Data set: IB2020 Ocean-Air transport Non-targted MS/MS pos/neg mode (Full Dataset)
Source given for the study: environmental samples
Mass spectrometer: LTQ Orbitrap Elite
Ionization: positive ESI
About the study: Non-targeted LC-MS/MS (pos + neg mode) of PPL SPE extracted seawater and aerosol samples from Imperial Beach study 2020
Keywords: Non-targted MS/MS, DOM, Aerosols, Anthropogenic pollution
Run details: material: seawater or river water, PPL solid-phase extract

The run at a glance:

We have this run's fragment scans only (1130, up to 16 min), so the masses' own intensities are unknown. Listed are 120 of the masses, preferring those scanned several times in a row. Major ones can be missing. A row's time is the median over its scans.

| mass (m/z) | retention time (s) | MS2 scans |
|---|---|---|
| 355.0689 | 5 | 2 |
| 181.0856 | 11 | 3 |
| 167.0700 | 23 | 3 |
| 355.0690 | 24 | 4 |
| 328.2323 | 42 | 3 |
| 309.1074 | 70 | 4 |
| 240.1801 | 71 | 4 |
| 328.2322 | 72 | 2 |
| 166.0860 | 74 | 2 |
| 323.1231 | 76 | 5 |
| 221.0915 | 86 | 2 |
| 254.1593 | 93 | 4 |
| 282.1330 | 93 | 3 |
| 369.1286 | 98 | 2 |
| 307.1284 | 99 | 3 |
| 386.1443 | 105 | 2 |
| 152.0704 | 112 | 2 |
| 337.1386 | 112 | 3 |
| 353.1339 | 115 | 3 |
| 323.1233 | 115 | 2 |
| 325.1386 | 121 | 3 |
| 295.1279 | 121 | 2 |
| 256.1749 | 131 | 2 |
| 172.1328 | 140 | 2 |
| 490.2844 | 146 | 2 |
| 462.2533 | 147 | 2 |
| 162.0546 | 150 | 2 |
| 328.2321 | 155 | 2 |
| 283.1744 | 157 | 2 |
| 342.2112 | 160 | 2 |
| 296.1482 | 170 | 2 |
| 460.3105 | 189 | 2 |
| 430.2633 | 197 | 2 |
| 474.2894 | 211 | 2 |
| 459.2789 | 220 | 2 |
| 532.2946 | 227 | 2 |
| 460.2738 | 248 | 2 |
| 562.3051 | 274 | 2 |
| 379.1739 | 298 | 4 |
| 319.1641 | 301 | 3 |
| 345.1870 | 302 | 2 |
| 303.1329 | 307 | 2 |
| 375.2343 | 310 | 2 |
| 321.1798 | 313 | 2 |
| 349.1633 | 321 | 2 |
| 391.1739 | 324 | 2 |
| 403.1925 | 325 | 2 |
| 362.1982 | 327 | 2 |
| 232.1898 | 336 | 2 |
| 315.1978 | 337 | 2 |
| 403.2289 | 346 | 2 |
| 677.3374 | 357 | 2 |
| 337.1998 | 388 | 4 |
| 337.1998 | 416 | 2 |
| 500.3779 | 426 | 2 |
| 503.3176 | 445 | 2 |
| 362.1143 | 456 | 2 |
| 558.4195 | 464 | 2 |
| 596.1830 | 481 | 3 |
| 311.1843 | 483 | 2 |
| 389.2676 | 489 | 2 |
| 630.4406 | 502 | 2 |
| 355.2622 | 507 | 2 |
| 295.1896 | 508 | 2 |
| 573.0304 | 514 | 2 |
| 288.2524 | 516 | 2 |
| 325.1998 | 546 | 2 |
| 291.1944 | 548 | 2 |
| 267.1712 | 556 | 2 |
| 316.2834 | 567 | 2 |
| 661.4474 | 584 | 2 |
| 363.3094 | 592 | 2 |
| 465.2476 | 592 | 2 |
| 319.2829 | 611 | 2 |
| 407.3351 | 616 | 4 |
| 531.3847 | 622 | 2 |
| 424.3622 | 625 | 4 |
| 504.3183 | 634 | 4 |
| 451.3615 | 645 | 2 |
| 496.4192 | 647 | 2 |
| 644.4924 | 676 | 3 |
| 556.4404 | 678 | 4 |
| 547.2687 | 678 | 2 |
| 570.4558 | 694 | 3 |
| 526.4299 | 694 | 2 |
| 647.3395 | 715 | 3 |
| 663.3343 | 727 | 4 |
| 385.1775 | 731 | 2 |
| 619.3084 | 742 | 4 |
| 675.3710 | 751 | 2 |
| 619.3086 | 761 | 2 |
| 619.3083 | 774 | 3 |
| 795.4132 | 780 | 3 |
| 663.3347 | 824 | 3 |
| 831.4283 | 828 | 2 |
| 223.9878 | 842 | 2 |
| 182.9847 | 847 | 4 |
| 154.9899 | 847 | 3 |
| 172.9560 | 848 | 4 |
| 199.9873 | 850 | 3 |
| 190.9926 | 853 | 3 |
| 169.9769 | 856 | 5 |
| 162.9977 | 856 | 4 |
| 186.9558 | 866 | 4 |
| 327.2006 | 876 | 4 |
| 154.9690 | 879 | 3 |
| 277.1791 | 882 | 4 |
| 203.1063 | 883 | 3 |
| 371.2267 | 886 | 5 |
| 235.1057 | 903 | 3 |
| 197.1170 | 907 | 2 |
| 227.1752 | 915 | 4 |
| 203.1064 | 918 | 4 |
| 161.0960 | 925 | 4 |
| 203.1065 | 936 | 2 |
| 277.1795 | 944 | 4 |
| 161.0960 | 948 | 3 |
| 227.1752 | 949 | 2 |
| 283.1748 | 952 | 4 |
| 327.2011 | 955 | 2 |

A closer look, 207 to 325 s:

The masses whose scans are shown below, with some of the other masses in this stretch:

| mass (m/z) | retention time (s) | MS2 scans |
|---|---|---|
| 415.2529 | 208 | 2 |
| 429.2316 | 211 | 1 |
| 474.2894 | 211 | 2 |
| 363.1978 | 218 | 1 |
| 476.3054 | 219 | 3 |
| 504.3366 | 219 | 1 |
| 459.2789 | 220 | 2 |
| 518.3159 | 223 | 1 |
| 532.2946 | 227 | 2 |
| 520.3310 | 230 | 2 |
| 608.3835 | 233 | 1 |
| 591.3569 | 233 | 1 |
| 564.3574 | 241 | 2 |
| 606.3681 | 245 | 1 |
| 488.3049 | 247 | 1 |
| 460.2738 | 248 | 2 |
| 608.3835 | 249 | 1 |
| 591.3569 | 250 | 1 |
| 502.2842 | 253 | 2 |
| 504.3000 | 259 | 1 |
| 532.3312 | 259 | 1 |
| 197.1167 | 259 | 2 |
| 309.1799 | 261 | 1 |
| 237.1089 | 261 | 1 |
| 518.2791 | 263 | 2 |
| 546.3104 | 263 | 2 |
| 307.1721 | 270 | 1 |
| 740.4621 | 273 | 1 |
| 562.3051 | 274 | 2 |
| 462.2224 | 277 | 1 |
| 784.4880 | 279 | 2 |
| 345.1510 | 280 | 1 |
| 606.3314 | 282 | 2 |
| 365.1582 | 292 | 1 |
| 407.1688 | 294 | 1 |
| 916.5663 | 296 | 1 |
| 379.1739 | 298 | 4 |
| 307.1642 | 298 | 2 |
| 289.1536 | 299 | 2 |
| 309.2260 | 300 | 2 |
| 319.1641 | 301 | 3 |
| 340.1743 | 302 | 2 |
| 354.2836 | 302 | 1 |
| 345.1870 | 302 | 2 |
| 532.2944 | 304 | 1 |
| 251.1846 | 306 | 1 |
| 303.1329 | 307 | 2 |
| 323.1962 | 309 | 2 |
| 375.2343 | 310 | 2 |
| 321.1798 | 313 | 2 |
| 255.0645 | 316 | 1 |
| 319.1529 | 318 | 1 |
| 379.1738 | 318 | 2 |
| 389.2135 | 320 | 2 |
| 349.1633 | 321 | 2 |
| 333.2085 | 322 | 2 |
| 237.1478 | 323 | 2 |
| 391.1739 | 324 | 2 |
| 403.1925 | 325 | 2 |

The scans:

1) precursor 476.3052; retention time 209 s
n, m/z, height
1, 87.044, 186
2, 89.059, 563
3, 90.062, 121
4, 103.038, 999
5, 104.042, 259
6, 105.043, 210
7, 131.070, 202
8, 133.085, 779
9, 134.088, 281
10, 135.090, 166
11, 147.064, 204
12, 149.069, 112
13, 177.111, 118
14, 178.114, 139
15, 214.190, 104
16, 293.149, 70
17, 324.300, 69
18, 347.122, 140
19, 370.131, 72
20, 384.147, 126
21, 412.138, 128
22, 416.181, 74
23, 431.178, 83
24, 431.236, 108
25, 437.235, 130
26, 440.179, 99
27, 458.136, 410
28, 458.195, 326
Likely decaethylene glycol, OCCOCCOCCOCCOCCOCCOCCOCCOCCOCCO (C20H42O11, [M+NH4]+). Estimated probability 0.83. Likely class: Organooxygen compounds.
Possible structures for C20H42O11 [M+NH4]+ (probability):
83% decaethylene glycol, OCCOCCOCCOCCOCCOCCOCCOCCOCCOCCO
17% something else
Fragment ions:
87.044 = C4H7O2+
89.059 = C4H9O2+ from *CCOCCO
103.038 = C4H7O3+
131.070 = C6H11O3+
133.085 = C6H13O3+ from *CCOCCOCCO
147.064 = C6H11O4+
177.111 = C8H17O4+ from *CCOCCOCCOCCO

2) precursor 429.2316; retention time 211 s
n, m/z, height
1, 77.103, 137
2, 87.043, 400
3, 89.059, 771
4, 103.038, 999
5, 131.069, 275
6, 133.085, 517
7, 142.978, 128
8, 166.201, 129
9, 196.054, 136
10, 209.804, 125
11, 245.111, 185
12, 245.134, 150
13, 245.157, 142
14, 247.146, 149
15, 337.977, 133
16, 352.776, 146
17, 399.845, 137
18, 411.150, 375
Tentative composition C18H37O11+. Estimated probability 0.79.
Fragment ions:
87.043 = C4H7O2+
89.059 = C4H9O2+
103.038 = C4H7O3+
131.069 = C6H11O3+
133.085 = C6H13O3+

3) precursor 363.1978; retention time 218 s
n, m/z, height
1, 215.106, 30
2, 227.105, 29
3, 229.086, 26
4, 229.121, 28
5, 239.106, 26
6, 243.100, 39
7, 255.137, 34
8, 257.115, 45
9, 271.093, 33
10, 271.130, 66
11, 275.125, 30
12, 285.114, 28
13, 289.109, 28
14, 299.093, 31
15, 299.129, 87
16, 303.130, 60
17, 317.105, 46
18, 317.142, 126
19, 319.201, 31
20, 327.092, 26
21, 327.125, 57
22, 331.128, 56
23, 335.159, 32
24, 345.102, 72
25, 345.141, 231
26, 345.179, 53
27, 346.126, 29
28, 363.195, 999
Reads as calcium adduct ion (CaC15H35N2O3S+). Estimated probability 0.51.

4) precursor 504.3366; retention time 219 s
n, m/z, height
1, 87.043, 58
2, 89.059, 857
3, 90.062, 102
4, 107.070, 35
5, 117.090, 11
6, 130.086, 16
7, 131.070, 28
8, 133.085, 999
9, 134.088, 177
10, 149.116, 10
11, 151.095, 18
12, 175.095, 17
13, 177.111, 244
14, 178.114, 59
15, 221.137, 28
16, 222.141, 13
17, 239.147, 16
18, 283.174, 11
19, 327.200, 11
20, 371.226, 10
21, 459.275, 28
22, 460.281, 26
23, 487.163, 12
[M+NH4]+ of C22H46O11; best candidate, uncertain: CCOCCOCCOCCOCCOCCOCCOCCOCCOCCOCCO. Estimated probability 0.63. Likely class: Organooxygen compounds.
Possible structures for C22H46O11 [M+NH4]+ (probability):
63% CCOCCOCCOCCOCCOCCOCCOCCOCCOCCOCCO
3% OCCOCCOCCOCCOCCCCOCCOCCOCCOCCOCCO
34% something else
Fragment ions:
87.043 = C4H7O2+
89.059 = C4H9O2+
133.085 = C6H13O3+
177.111 = C8H17O4+

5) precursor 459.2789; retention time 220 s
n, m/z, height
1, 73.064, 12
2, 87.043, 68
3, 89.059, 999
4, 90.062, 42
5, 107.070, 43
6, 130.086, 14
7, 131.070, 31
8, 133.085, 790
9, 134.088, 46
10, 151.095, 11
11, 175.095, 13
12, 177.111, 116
Appears at about the same time as scan 1, and the two masses fit one molecule, C20H42O11, as [M+NH4]+ there and [M+H]+ here. Likely decaethylene glycol, OCCOCCOCCOCCOCCOCCOCCOCCOCCOCCO (C20H42O11, [M+H]+). Estimated probability 0.72. Likely class: Organooxygen compounds.
Possible structures for C20H42O11 [M+H]+ (probability):
72% decaethylene glycol, OCCOCCOCCOCCOCCOCCOCCOCCOCCOCCO
28% something else
Fragment ions:
87.043 = C4H7O2+
89.059 = C4H9O2+ from *CCOCCO
107.070 = C4H11O3+ from *OCCOCCO
133.085 = C6H13O3+ from *CCOCCOCCO
177.111 = C8H17O4+ from *CCOCCOCCOCCO

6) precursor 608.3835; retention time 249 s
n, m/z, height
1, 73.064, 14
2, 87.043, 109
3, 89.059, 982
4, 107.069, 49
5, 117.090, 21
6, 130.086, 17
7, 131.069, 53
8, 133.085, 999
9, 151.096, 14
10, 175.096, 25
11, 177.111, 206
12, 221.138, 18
Level 3: C26H54O14 | [M+NH4]+ | HO-PEG13-OH or isomer | OCCOCCOCCOCCOCCOCCOCCOCCOCCOCCOCCOCCOCCO.
Fragment ions:
73.064 = C4H9O+
87.043 = C4H7O2+
89.059 = C4H9O2+
117.090 = C6H13O2+
133.085 = C6H13O3+
177.111 = C8H17O4+
221.138 = C10H21O5+

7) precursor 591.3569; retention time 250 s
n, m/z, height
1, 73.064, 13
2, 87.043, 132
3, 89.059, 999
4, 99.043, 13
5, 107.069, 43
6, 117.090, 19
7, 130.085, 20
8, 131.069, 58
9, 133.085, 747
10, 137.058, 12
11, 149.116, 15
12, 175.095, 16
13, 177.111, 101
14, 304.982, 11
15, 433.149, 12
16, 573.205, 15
Elutes with scan 6, and the two masses fit one molecule, C26H54O14, as [M+NH4]+ there and [M+H]+ here. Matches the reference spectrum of HO-PEG13-OH. Formula C26H54O14, ion [M+H]+, structure OCCOCCOCCOCCOCCOCCOCCOCCOCCOCCOCCOCCOCCO.
Fragment ions:
87.043 = C4H7O2+
89.059 = C4H9O2+ from *CCOCCO
117.090 = C6H13O2+
131.069 = C6H11O3+
133.085 = C6H13O3+ from *CCOCCOCCO
175.095 = C8H15O4+
177.111 = C8H17O4+ from *CCOCCOCCOCCO

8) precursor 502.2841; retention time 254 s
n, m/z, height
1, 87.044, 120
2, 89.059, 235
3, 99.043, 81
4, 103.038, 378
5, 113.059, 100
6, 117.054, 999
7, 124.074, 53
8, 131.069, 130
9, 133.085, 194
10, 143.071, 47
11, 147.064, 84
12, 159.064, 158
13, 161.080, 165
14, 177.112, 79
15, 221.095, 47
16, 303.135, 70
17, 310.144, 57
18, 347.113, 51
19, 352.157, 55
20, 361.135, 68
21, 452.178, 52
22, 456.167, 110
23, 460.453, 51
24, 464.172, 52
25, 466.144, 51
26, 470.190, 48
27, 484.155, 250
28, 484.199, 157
Likely formula C21H40O12 ([M+NH4]+, ion C21H44NO12+). Estimated probability 0.95. Likely class: Carboxylic acids and derivatives.
Possible structures for C21H40O12 [M+NH4]+ (probability):
10% COC(=O)CCOCCOCCOCCOCCOCCOCCOCCOCC(=O)OC
3% COC(=O)COCCOCCOCCOCCOCCOCCOCCOCCOC(C)=O
87% something else
Fragment ions:
87.044 = C4H7O2+
89.059 = C4H9O2+
99.043 = C5H7O2+
103.038 = C4H7O3+
113.059 = C6H9O2+
117.054 = C5H9O3+
131.069 = C6H11O3+
133.085 = C6H13O3+
147.064 = C6H11O4+
159.064 = C7H11O4+
161.080 = C7H13O4+
177.112 = C8H17O4+
221.095 = C16H13O+

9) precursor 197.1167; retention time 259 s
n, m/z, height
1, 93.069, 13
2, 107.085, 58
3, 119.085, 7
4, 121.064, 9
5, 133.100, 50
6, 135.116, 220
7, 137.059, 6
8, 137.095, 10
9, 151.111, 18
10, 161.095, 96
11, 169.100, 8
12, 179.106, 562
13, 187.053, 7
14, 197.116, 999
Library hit: Loliolide; C11H16O3; [M+H]+; CC1(C)CC(O)CC2(C)OC(=O)C=C12.
Fragment ions:
93.069 = C7H9+
107.085 = C8H11+
119.085 = C9H11+
121.064 = C8H9O+
133.100 = C10H13+
135.116 = C10H15+
137.059 = C8H9O2+
137.095 = C9H13O+
151.111 = C10H15O+
161.095 = C11H13O+
179.106 = C11H15O2+
197.116 = C11H17O3+ (precursor)

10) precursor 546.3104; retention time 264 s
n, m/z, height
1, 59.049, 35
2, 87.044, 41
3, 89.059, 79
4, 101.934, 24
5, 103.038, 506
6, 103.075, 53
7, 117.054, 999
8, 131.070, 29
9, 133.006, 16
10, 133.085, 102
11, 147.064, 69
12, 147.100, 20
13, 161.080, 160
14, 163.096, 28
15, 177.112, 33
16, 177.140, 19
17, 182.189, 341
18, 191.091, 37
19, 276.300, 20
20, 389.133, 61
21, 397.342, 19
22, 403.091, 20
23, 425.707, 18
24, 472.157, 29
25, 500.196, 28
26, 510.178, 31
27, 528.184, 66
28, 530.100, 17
The ion is C23H48NO13+. Estimated probability 0.99.
Fragment ions:
87.044 = C4H7O2+
89.059 = C4H9O2+
103.038 = C4H7O3+
103.075 = C5H11O2+
117.054 = C5H9O3+
133.085 = C6H13O3+
147.064 = C6H11O4+
161.080 = C7H13O4+
182.189 = C12H24N+

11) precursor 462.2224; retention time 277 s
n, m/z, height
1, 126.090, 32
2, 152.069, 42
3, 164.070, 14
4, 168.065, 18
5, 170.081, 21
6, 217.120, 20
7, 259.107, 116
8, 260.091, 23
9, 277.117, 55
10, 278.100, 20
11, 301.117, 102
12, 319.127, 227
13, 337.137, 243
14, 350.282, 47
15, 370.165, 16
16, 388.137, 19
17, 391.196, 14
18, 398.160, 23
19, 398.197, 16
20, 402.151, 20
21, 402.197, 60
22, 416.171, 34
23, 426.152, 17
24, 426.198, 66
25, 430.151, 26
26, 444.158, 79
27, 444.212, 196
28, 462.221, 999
Tentative composition C23H32N3O7+. Estimated probability 0.66.
Fragment ions:
126.090 = C7H12NO+
152.069 = C8H10NO2+
164.070 = C9H10NO2+
168.065 = C8H10NO3+
170.081 = C8H12NO3+
217.120 = C14H17O2+
259.107 = C14H15N2O3+
260.091 = C14H14NO4+
277.117 = C14H17N2O4+
278.100 = C14H16NO5+
301.117 = C16H17N2O4+
319.127 = C16H19N2O5+
337.137 = C16H21N2O6+
388.137 = C20H22NO7+
462.221 = C23H32N3O7+ (precursor)

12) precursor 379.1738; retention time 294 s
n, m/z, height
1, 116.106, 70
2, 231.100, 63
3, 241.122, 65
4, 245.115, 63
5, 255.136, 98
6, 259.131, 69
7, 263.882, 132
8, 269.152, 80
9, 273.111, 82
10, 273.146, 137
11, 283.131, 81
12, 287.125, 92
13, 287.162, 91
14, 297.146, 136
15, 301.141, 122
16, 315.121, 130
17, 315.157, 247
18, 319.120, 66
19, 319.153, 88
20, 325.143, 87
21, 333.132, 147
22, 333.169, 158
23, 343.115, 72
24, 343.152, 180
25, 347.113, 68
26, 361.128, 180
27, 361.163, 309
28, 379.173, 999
Likely formula C20H26O7 ([M+H]+, ion C20H27O7+). Estimated probability 0.95.
Fragment ions:
231.100 = C14H15O3+
241.122 = C16H17O2+
245.115 = C15H17O3+
255.136 = C17H19O2+
259.131 = C16H19O3+
269.152 = C18H21O2+
273.111 = C16H17O4+
273.146 = C17H21O3+
283.131 = C18H19O3+
287.125 = C17H19O4+
287.162 = C18H23O3+
297.146 = C19H21O3+
301.141 = C18H21O4+
315.121 = C18H19O5+
315.157 = C19H23O4+
319.153 = C18H23O5+
333.132 = C18H21O6+
343.152 = C20H23O5+
361.163 = C20H25O6+
379.173 = C20H27O7+ (precursor)

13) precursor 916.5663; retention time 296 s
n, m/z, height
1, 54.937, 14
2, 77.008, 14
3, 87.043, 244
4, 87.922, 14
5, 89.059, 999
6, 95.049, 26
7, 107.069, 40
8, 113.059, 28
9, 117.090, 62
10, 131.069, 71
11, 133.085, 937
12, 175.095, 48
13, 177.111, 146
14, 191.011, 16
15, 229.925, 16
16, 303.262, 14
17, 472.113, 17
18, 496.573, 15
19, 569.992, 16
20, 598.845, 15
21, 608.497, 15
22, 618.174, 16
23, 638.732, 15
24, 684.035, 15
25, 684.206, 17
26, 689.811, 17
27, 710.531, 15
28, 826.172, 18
Likely OCCOCCOCCOCCOCCOCCOCCOCCOCCOCCOCCOCCOCCOCCOCCOCCOCCOCCOCCOCCO (C40H82O21, [M+NH4]+). Estimated probability 0.76. Likely class: Organooxygen compounds.
Possible structures for C40H82O21 [M+NH4]+ (probability):
76% OCCOCCOCCOCCOCCOCCOCCOCCOCCOCCOCCOCCOCCOCCOCCOCCOCCOCCOCCOCCO
24% something else
Fragment ions:
87.043 = C4H7O2+
89.059 = C4H9O2+ from *CCOCCO
107.069 = C4H11O3+ from *OCCOCCO
117.090 = C6H13O2+
131.069 = C6H11O3+
133.085 = C6H13O3+ from *CCOCCOCCO
175.095 = C8H15O4+
177.111 = C8H17O4+ from *CCOCCOCCOCCO

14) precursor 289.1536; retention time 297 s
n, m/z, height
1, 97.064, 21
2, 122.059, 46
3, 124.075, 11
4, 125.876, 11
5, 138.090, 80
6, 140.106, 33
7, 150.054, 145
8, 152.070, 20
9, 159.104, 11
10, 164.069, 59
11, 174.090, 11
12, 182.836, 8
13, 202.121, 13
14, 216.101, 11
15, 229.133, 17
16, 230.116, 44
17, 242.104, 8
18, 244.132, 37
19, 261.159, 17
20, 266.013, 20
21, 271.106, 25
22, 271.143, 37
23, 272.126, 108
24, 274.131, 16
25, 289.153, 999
The ion is C16H21N2O3+. Estimated probability 0.99.
Fragment ions:
97.064 = C6H9O+
122.059 = C7H8NO+
124.075 = C7H10NO+
138.090 = C8H12NO+
140.106 = C8H14NO+
150.054 = C8H8NO2+
152.070 = C8H10NO2+
164.069 = C9H10NO2+
174.090 = C11H12NO+
202.121 = C13H16NO+
216.101 = C13H14NO2+
229.133 = C14H17N2O+
230.116 = C14H16NO2+
244.132 = C15H18NO2+
261.159 = C15H21N2O2+
271.143 = C16H19N2O2+
272.126 = C16H18NO3+
289.153 = C16H21N2O3+ (precursor)

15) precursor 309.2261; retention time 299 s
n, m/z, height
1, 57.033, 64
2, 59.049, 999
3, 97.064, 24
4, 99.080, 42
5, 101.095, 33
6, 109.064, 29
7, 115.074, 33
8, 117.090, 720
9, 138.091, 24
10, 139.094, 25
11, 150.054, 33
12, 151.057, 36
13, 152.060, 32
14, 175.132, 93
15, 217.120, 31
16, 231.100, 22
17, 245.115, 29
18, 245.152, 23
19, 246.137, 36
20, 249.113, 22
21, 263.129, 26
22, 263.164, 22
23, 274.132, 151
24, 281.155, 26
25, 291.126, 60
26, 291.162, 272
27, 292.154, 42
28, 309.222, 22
Likely formula C15H32O6 ([M+H]+, ion C15H33O6+). Estimated probability 0.96. Likely class: Organooxygen compounds.
Fragment ions:
57.033 = C3H5O+
59.049 = C3H7O+
99.080 = C6H11O+
117.090 = C6H13O2+
175.132 = C9H19O3+
309.222 = C15H33O6+ (precursor)

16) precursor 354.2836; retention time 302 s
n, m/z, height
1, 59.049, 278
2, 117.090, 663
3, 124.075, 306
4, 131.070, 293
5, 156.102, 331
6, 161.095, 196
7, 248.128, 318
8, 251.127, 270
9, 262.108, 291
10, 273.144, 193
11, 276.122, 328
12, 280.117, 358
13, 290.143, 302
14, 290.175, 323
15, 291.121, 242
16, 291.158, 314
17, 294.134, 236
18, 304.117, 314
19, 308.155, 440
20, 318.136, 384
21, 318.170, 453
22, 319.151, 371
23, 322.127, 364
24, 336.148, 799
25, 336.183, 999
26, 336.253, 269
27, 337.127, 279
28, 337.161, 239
The ion is C17H40NO6+. This scan alone may not settle the call.

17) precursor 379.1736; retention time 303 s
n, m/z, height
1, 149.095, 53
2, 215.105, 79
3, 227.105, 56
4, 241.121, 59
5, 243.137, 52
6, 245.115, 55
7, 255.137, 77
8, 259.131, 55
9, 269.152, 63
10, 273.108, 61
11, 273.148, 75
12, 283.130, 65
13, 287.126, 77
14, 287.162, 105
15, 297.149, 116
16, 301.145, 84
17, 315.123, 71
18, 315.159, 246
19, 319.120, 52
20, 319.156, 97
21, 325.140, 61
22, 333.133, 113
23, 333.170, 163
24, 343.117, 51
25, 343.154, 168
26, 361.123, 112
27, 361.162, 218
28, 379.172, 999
The ion is C20H27O7+. This scan alone may not settle the call.

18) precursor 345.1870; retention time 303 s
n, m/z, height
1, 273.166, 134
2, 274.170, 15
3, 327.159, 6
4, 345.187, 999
Tentative composition C15H30NaO7+. Estimated probability 0.52.
Fragment ions:
273.166 = C12H26NaO5+
345.187 = C15H30NaO7+ (precursor)

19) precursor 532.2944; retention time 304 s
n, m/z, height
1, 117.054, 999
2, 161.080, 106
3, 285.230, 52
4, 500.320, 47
Likely O=C(O)CCOCCOCCOCCOCCOCCOCCOCCOCCOCCC(=O)O (C22H42O13, [M+NH4]+). Estimated probability 0.70. Likely class: Carboxylic acids and derivatives.
Possible structures for C22H42O13 [M+NH4]+ (probability):
70% O=C(O)CCOCCOCCOCCOCCOCCOCCOCCOCCOCCC(=O)O
30% something else
Fragment ions:
117.054 = C5H9O3+ from *CCOCCC(=O)O
161.080 = C7H13O4+ from *CCOCCOCCC(=O)O

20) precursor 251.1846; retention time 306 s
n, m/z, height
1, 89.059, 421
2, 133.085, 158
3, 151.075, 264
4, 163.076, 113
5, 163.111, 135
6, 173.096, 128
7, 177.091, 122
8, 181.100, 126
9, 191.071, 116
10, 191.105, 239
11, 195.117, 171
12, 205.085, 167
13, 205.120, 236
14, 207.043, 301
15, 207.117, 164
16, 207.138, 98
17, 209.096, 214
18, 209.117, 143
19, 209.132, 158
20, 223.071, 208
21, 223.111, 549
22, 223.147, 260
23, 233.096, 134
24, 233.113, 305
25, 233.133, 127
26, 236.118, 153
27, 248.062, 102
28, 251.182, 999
The ion is C12H27O5+. This scan alone may not settle the call.

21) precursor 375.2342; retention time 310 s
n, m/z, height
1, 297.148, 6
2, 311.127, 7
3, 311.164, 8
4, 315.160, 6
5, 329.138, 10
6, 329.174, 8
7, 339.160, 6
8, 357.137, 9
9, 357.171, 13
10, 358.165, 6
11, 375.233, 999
The ion is C17H36NaO7+. Another ion of the same compound would help confirm this.

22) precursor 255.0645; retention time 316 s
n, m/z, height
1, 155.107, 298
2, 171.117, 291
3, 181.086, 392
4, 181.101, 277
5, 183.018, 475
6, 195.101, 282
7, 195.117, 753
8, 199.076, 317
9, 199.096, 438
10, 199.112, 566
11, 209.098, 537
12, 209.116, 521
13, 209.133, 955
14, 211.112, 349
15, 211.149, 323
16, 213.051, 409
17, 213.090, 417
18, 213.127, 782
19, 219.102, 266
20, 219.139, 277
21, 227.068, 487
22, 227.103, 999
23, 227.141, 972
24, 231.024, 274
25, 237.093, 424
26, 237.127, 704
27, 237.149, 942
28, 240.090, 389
Reads as calcium adduct ion (CaC9H15N2O4+). Estimated probability 0.50.

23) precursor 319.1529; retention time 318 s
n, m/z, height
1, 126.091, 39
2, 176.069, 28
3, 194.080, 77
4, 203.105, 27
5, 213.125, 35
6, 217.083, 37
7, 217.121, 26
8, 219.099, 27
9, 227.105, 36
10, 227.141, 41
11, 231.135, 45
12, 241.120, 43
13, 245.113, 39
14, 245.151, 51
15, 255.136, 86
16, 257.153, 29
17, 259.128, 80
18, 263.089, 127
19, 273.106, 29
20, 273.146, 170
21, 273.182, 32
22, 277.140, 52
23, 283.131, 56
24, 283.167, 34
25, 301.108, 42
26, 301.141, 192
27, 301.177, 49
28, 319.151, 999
Likely formula C18H22O5 ([M+H]+, ion C18H23O5+). Estimated probability 0.85.
Fragment ions:
203.105 = C13H15O2+
213.125 = C15H17O+
217.121 = C14H17O2+
227.105 = C15H15O2+
227.141 = C16H19O+
241.120 = C16H17O2+
255.136 = C17H19O2+
257.153 = C17H21O2+
263.089 = C14H15O5+
273.146 = C17H21O3+
283.131 = C18H19O3+
301.141 = C18H21O4+
319.151 = C18H23O5+ (precursor)

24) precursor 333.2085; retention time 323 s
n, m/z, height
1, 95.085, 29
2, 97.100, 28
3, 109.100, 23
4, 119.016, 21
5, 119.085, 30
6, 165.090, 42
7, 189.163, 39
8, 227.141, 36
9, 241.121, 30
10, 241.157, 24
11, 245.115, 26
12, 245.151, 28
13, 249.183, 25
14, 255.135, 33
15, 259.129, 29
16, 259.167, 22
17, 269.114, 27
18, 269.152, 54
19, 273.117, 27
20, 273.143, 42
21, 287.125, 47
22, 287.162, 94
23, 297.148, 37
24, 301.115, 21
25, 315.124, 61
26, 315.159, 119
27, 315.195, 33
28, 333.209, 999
Fragments with one fitting formula: 119.085 C9H11+, 109.100 C8H13+, 97.100 C7H13+, 95.085 C7H11+.

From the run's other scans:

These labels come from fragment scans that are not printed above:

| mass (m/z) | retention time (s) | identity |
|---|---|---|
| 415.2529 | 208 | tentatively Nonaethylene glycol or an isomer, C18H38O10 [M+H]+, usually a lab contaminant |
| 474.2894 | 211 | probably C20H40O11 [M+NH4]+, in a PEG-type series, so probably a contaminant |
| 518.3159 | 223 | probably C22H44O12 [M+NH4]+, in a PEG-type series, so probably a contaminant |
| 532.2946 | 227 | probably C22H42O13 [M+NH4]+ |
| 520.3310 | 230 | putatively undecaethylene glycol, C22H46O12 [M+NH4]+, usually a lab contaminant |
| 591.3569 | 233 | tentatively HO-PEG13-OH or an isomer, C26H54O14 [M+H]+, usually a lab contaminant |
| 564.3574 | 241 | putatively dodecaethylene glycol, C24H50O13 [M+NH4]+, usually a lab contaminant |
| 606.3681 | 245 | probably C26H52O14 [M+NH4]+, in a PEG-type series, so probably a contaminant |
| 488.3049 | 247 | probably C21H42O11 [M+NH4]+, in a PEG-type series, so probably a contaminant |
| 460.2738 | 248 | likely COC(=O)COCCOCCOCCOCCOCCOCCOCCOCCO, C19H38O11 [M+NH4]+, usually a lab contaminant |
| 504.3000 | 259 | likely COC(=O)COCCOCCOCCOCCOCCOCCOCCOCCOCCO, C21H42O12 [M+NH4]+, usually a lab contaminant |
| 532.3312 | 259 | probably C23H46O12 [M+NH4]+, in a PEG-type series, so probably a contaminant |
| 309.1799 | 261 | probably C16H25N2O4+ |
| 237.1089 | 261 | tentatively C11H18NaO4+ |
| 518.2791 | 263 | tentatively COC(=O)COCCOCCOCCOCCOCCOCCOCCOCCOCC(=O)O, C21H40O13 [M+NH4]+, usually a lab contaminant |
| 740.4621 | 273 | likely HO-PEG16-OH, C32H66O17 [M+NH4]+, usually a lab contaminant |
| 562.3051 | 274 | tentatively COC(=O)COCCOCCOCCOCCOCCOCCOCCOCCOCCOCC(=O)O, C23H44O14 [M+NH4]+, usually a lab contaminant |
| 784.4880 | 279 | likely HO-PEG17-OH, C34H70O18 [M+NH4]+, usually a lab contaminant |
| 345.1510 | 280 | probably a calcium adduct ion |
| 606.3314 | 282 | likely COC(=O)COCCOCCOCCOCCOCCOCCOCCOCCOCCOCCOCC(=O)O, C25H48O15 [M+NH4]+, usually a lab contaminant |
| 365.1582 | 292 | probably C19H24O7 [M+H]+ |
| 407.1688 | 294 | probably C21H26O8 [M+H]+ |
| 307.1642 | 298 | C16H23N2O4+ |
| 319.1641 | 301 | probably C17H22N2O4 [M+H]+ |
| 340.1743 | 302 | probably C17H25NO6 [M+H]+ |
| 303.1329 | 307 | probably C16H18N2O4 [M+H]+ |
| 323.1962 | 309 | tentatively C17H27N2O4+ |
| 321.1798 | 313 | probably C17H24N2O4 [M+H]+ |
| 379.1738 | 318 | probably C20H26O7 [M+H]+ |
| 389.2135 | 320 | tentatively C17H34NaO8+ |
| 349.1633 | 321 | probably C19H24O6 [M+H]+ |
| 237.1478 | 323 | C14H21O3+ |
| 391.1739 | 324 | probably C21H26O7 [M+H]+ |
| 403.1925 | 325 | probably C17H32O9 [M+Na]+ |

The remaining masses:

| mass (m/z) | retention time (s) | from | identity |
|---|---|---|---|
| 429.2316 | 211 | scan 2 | tentatively C18H37O11+ |
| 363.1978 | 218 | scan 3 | probably a calcium adduct ion |
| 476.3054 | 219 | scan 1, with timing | probably [M+NH4]+ of the molecule that gives 459.2789 (likely decaethylene glycol), usually a lab contaminant |
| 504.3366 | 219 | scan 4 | tentatively CCOCCOCCOCCOCCOCCOCCOCCOCCOCCOCCO, C22H46O11 [M+NH4]+, usually a lab contaminant |
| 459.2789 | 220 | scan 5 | likely decaethylene glycol, C20H42O11 [M+H]+, usually a lab contaminant |
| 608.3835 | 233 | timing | probably [M+NH4]+ of the molecule that gives 591.3569 (tentatively HO-PEG13-OH or an isomer), usually a lab contaminant |
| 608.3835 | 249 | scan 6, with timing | probably [M+NH4]+ of the molecule that gives 591.3569 (putatively HO-PEG13-OH), usually a lab contaminant |
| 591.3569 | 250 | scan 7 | putatively HO-PEG13-OH, C26H54O14 [M+H]+, usually a lab contaminant |
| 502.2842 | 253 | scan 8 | probably C21H40O12 [M+NH4]+ |
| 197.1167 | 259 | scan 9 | putatively Loliolide, C11H16O3 [M+H]+ |
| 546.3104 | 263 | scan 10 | C23H48NO13+ |
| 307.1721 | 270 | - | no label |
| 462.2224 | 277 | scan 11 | tentatively C23H32N3O7+ |
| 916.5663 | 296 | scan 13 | likely OCCOCCOCCOCCOCCOCCOCCOCCOCCOCCOCCOCCOCCOCCOCCOCCOCCOCCOCCOCCO, C40H82O21 [M+NH4]+, usually a lab contaminant |
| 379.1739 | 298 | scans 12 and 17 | probably C20H26O7 [M+H]+ |
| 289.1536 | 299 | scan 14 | C16H21N2O3+ |
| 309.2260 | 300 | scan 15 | probably C15H32O6 [M+H]+ |
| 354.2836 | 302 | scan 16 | probably C17H40NO6+ |
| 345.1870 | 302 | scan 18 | tentatively C15H30NaO7+ |
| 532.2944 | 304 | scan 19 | likely O=C(O)CCOCCOCCOCCOCCOCCOCCOCCOCCOCCC(=O)O, C22H42O13 [M+NH4]+, usually a lab contaminant |
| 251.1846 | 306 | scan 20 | probably C12H27O5+ |
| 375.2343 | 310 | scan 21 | probably C17H36NaO7+ |
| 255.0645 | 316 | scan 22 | probably a calcium adduct ion |
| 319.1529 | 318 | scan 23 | probably C18H22O5 [M+H]+ |
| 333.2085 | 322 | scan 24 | no label |

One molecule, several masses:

- At 220 s, 2 masses probably come from one molecule, likely decaethylene glycol (C20H42O11), usually a lab contaminant: 459.2789 [M+H]+ and 476.3054 [M+NH4]+.
- At 233 s, 2 masses probably come from one molecule, tentatively HO-PEG13-OH or an isomer (C26H54O14), usually a lab contaminant: 591.3569 [M+H]+ and 608.3835 [M+NH4]+.
- At 250 s, 2 masses probably come from one molecule, putatively HO-PEG13-OH (C26H54O14), usually a lab contaminant: 591.3569 [M+H]+ and 608.3835 [M+NH4]+.